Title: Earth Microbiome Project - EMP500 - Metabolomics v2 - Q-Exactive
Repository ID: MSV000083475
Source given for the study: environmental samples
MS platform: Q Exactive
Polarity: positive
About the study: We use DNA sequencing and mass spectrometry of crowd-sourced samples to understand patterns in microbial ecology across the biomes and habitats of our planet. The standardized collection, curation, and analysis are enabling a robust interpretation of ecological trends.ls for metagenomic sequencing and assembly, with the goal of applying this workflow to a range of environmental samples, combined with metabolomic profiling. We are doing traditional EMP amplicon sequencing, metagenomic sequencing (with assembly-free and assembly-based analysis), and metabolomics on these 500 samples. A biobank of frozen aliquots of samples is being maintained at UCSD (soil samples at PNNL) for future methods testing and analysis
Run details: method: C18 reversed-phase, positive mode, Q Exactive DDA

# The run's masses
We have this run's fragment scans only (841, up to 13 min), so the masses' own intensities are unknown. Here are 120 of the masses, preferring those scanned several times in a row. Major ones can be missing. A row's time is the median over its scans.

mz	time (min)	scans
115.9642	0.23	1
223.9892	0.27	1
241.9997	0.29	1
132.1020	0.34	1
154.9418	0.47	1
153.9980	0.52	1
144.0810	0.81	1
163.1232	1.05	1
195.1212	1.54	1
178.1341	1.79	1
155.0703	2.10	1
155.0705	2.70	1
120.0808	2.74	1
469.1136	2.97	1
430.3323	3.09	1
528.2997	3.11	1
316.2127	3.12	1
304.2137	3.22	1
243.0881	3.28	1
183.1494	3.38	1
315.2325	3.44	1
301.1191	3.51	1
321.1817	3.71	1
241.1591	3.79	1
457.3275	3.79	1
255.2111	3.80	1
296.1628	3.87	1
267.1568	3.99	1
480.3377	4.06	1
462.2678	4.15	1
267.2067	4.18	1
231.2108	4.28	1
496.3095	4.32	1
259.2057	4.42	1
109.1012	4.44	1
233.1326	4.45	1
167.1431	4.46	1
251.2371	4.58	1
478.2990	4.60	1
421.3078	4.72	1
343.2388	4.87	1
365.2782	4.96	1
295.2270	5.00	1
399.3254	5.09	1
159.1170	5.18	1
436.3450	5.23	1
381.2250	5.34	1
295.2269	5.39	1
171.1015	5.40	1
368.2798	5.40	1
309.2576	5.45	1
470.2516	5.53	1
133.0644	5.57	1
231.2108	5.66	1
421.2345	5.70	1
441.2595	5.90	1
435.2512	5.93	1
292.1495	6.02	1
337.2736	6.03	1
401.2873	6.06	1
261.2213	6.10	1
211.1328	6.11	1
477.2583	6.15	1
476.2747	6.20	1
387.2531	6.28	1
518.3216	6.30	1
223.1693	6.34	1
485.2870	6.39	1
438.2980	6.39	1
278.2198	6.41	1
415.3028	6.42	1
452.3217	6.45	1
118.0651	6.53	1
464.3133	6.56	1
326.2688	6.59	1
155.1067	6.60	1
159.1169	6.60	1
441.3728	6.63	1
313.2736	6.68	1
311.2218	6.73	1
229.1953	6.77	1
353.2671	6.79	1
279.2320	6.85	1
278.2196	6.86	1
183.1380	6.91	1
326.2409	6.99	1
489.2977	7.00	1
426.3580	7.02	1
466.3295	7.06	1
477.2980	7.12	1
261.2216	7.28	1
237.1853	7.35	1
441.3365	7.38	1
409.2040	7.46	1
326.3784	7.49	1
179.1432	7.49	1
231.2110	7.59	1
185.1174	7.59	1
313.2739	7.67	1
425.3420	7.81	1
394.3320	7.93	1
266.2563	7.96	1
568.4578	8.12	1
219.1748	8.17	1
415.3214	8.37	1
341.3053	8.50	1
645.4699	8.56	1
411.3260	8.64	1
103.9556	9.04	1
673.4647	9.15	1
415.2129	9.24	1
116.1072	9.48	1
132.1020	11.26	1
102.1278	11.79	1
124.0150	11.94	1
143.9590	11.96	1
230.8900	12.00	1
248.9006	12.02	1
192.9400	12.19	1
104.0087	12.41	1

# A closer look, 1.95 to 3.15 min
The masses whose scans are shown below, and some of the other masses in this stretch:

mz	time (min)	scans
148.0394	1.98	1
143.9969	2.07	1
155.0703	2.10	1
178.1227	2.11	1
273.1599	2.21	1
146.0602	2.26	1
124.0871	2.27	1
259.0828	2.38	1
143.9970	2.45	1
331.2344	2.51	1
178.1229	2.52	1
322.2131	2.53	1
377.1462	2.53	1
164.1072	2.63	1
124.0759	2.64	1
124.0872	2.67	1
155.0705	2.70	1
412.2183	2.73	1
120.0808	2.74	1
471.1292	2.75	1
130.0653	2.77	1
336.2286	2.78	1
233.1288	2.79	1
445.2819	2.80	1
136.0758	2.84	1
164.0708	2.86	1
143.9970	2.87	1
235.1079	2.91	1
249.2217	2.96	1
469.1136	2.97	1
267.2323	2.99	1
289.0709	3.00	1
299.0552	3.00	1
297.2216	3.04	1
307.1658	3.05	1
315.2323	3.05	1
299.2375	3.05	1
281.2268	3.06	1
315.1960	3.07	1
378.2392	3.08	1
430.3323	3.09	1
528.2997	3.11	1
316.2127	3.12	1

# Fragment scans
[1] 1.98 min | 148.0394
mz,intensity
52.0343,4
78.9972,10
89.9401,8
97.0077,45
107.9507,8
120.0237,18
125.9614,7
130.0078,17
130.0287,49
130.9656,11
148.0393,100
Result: Ion C8H6NO2+, likely [M+H]+ of C8H5NO2; structure open.

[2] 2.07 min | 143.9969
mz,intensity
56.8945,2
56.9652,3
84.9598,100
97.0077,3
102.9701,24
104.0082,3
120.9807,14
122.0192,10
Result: Reads as inorganic or metal-containing ion. Estimated probability 0.80.

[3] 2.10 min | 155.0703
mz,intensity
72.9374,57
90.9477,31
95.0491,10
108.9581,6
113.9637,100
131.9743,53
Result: Ion formula C8H11O3+; adduct and structure open. Some main peaks are unassigned, so the spectrum may be mixed.

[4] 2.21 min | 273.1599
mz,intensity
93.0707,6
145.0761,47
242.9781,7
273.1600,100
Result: Ion C16H21N2O2+, likely [M+H]+ of C16H20N2O2; structure open. Estimated probability 0.84.
Fragment ions:
273.1600 = C16H21N2O2+ precursor
145.0761 = C9H9N2+
93.0707 = C7H9+

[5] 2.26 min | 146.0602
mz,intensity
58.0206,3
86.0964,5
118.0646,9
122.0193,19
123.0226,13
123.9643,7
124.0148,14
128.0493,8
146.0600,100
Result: Ion formula C9H8NO+; adduct and structure open.

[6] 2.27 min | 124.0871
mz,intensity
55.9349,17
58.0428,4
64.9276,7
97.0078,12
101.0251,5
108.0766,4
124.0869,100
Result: Best ion formula, uncertain: C6H10N3+. This scan alone may not settle the call.

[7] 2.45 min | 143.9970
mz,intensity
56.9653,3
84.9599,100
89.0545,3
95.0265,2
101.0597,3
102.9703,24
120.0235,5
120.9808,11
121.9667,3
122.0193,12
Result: Reads as inorganic or metal-containing ion. Estimated probability 0.80.

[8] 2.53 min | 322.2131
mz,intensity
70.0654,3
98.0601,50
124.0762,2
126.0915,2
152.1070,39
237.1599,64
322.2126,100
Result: Ion C17H28N3O3+, likely [M+H]+ of C17H27N3O3; structure open. Estimated probability 0.73.
Fragment ions:
322.2126 = C17H28N3O3+ precursor
237.1599 = C13H21N2O2+
152.1070 = C9H14NO+
98.0601 = C5H8NO+
70.0654 = C4H8N+

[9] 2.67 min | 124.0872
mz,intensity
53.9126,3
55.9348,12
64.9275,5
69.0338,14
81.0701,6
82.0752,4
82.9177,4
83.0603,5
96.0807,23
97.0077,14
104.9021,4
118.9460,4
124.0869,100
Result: Best ion formula, uncertain: C6H10N3+.

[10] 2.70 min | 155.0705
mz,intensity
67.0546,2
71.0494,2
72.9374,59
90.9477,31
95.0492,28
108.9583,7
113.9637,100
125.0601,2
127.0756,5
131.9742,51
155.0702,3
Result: Ion formula C8H11O3+; adduct and structure open. Some main peaks are unassigned, so the spectrum may be mixed.

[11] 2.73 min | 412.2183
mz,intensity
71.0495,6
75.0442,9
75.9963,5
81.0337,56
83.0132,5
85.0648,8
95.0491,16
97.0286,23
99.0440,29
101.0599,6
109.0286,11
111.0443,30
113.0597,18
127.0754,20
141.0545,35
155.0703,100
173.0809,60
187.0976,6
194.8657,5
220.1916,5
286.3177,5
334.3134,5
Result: Ion C17H34NO10+, likely [M+NH4]+ of C17H30O10; structure open. Estimated probability 0.86.
Fragment ions:
220.1916 = C11H26NO3+
173.0809 = C8H13O4+
155.0703 = C8H11O3+
141.0545 = C7H9O3+
127.0754 = C7H11O2+
113.0597 = C6H9O2+
111.0443 = C6H7O2+
109.0286 = C6H5O2+
101.0599 = C5H9O2+
99.0440 = C5H7O2+
97.0286 = C5H5O2+
95.0491 = C6H7O+
85.0648 = C5H9O+
83.0132 = C4H3O2+
81.0337 = C5H5O+
75.0442 = C3H7O2+
71.0495 = C4H7O+

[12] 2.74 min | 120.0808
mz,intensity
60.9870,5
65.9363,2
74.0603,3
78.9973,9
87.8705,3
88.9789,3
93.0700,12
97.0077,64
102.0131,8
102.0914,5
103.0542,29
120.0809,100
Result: Ion formula C8H10N+; adduct and structure open.

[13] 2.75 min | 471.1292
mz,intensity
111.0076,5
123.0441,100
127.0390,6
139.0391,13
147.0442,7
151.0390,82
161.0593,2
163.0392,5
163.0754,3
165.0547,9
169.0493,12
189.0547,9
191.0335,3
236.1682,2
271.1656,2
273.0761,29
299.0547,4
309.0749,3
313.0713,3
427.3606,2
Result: Best ion formula, uncertain: C24H23O10+. Estimated probability 0.82.
Fragment ions:
273.0761 = C15H13O5+
189.0547 = C11H9O3+
169.0493 = C8H9O4+
165.0547 = C9H9O3+
163.0392 = C9H7O3+
151.0390 = C8H7O3+
147.0442 = C9H7O2+
139.0391 = C7H7O3+
127.0390 = C6H7O3+
123.0441 = C7H7O2+
111.0076 = C5H3O3+

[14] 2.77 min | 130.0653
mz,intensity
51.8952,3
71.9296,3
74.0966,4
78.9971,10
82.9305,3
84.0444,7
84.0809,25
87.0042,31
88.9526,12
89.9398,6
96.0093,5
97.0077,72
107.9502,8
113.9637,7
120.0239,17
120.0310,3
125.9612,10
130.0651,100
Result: Best ion formula, uncertain: C9H8N+. May be an in-source fragment. Some main peaks are unassigned, so the spectrum may be mixed.

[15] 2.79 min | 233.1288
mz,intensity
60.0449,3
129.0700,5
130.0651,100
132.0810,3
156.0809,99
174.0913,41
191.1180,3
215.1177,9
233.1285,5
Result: Tentatively N-acetyl-l-tryptophanol, CC(=O)NC(CO)Cc1c[nH]c2ccccc12 (C13H16N2O2, [M+H]+). Estimated probability 0.62. Class: Indoles and derivatives.
Fragment ions:
233.1285 = C13H17N2O2+ precursor
215.1177 = C13H15N2O+
174.0913 = C11H12NO+
156.0809 = C11H10N+
130.0651 = C9H8N+
129.0700 = C10H9+
Chance of each structure for C13H16N2O2 [M+H]+:
N-acetyl-l-tryptophanol, CC(=O)NC(CO)Cc1c[nH]c2ccccc12 0.62
other 0.38

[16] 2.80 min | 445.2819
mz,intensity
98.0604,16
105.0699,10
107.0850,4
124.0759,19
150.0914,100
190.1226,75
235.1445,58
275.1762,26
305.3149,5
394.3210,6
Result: Small ions: 150.0914 C9H12NO+, 124.0759 C7H10NO+, 105.0699 C8H9+, 98.0604 C5H8NO+. Formula candidates: C24H37N4O4+ 0.14. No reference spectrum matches.

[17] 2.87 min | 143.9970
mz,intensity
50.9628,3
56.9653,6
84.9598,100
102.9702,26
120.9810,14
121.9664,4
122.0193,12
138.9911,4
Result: Reads as inorganic or metal-containing ion. Estimated probability 0.80.

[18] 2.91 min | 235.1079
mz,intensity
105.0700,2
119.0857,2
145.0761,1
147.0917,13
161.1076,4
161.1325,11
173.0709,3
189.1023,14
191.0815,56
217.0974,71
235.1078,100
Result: Tentatively 4-(2-hydroxyethyl)-6,7-dimethyl-1H-quinoxaline-2,3-dione, Cc1cc2[nH]c(=O)c(=O)n(CCO)c2cc1C (C12H14N2O3, [M+H]+). Estimated probability 0.58.
Fragment ions:
235.1078 = C12H15N2O3+ precursor
217.0974 = C12H13N2O2+
191.0815 = C10H11N2O2+
189.1023 = C11H13N2O+
173.0709 = C10H9N2O+
161.1076 = C10H13N2+
147.0917 = C9H11N2+
Chance of each structure for C12H14N2O3 [M+H]+:
4-(2-hydroxyethyl)-6,7-dimethyl-1H-quinoxaline-2,3-dione, Cc1cc2[nH]c(=O)c(=O)n(CCO)c2cc1C 0.58
other 0.42

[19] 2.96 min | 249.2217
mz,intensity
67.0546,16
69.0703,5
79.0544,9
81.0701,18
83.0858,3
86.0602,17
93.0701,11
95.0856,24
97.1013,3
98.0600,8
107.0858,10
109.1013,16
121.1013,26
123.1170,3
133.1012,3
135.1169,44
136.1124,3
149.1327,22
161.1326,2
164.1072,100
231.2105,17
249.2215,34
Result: Ion formula C17H29O+; adduct and structure open. Estimated probability 0.99.
Fragment ions:
249.2215 = C17H29O+ precursor
231.2105 = C17H27+
149.1327 = C11H17+
135.1169 = C10H15+
109.1013 = C8H13+
107.0858 = C8H11+
95.0856 = C7H11+
93.0701 = C7H9+
81.0701 = C6H9+
79.0544 = C6H7+
69.0703 = C5H9+
67.0546 = C5H7+

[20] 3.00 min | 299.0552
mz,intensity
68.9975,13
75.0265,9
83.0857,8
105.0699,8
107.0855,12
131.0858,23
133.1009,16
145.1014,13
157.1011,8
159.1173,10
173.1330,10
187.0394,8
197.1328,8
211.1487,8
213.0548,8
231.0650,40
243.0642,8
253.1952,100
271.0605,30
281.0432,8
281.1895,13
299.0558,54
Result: Ion C16H11O6+, likely [M+H]+ of C16H10O6; structure open.

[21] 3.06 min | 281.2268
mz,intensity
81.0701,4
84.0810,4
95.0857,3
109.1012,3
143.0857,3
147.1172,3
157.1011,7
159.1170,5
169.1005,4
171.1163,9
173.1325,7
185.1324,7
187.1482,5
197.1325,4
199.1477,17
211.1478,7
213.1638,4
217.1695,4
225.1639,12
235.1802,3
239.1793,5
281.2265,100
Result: Precursor loses C3H6 to 239.1793, C4H8 to 225.1639, C5H8 to 213.1638. Small ions: 173.1325 C13H17+, 159.1170 C12H15+, 157.1011 C12H13+, 147.1172 C11H15+, 143.0857 C11H11+, 109.1012 C8H13+, 95.0857 C7H11+, 81.0701 C6H9+. No formula scored well. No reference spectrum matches.

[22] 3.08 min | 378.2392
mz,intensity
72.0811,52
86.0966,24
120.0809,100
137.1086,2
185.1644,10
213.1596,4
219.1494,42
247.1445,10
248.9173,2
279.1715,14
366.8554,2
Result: [M+H]+ of C20H31N3O4; a weak lead is Phe-Leu-Val, CC(C)CC(NC(=O)C(N)Cc1ccccc1)C(=O)NC(C(=O)O)C(C)C or something close to it. Estimated probability 0.53. Class: Polypeptides.
Fragment ions:
279.1715 = C15H23N2O3+
247.1445 = C14H19N2O2+
219.1494 = C13H19N2O+
213.1596 = C11H21N2O2+
185.1644 = C10H21N2O+
120.0809 = C8H10N+
86.0966 = C5H12N+
72.0811 = C4H10N+

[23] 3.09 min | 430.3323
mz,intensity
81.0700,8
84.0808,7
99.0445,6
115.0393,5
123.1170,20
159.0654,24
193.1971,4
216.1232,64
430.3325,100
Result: Small ions: 159.0654 C7H11O4+, 123.1170 C9H15+, 115.0393 C5H7O3+, 99.0445 C5H7O2+, 84.0808 C5H10N+, 81.0700 C6H9+. No formula scored well. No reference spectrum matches.

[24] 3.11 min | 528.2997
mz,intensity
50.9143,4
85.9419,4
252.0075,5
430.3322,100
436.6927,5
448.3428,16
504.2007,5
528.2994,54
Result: Best ion formula, uncertain: C27H46NO7S+. Estimated probability 0.73. Class: Steroids and steroid derivatives.
Fragment ions:
528.2994 = C27H46NO7S+ precursor
448.3428 = C27H46NO4+
430.3322 = C27H44NO3+

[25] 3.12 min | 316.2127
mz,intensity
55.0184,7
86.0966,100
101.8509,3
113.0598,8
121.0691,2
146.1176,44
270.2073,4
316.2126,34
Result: Ion C16H30NO5+, likely [M+H]+ of C16H29NO5; structure open. This scan alone may not settle the call. Estimated probability 0.75.
Fragment ions:
316.2126 = C16H30NO5+ precursor
270.2073 = C15H28NO3+
146.1176 = C7H16NO2+
113.0598 = C6H9O2+
86.0966 = C5H12N+
55.0184 = C3H3O+
Chance of each structure for C16H29NO5 [M+H]+:
CC(C)CC(NC(=O)CCCCCCCCC(=O)O)C(=O)O (in silico) 0.08
CCC(C)C(NC(=O)CCCCCCCCC(=O)O)C(=O)O (in silico) 0.04
other 0.88

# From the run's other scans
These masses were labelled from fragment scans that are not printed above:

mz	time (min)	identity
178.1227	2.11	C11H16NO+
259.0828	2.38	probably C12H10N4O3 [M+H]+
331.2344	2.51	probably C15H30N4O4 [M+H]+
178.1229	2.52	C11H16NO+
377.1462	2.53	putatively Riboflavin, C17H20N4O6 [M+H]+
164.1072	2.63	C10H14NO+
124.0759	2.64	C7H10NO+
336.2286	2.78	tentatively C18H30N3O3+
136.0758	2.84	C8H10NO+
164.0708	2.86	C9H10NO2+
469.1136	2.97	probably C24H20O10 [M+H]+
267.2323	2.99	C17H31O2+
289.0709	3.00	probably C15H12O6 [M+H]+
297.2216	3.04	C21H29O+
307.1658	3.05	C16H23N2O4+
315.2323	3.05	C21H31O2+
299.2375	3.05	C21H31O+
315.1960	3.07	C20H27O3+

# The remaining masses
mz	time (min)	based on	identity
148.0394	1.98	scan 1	probably C8H5NO2 [M+H]+
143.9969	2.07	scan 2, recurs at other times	probably an inorganic or metal-containing ion (perhaps background, or a peak's tail)
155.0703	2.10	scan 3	probably C8H11O3+ (the spectrum may be mixed)
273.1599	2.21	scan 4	probably C16H20N2O2 [M+H]+
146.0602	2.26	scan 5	probably C9H8NO+
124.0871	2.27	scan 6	tentatively C6H10N3+
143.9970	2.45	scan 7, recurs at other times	probably an inorganic or metal-containing ion (perhaps background, or a peak's tail)
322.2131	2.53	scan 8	probably C17H27N3O3 [M+H]+
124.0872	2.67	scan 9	tentatively C6H10N3+
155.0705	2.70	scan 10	probably C8H11O3+ (the spectrum may be mixed)
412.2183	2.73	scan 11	probably C17H30O10 [M+NH4]+
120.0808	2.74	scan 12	probably C8H10N+
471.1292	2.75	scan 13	tentatively C24H23O10+
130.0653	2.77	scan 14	tentatively C9H8N+ (the spectrum may be mixed)
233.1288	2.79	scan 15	tentatively N-acetyl-l-tryptophanol, C13H16N2O2 [M+H]+
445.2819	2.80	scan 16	unknown
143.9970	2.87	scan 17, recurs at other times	probably an inorganic or metal-containing ion (perhaps background, or a peak's tail)
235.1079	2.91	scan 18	tentatively 4-(2-hydroxyethyl)-6,7-dimethyl-1H-quinoxaline-2,3-dione, C12H14N2O3 [M+H]+
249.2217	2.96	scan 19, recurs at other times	C17H29O+ (perhaps background, or a peak's tail)
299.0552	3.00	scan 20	probably C16H10O6 [M+H]+
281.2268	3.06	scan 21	unknown
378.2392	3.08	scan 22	tentatively Phe-Leu-Val or an isomer, C20H31N3O4 [M+H]+
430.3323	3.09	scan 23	unknown
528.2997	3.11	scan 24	tentatively C27H46NO7S+
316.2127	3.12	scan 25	probably C16H29NO5 [M+H]+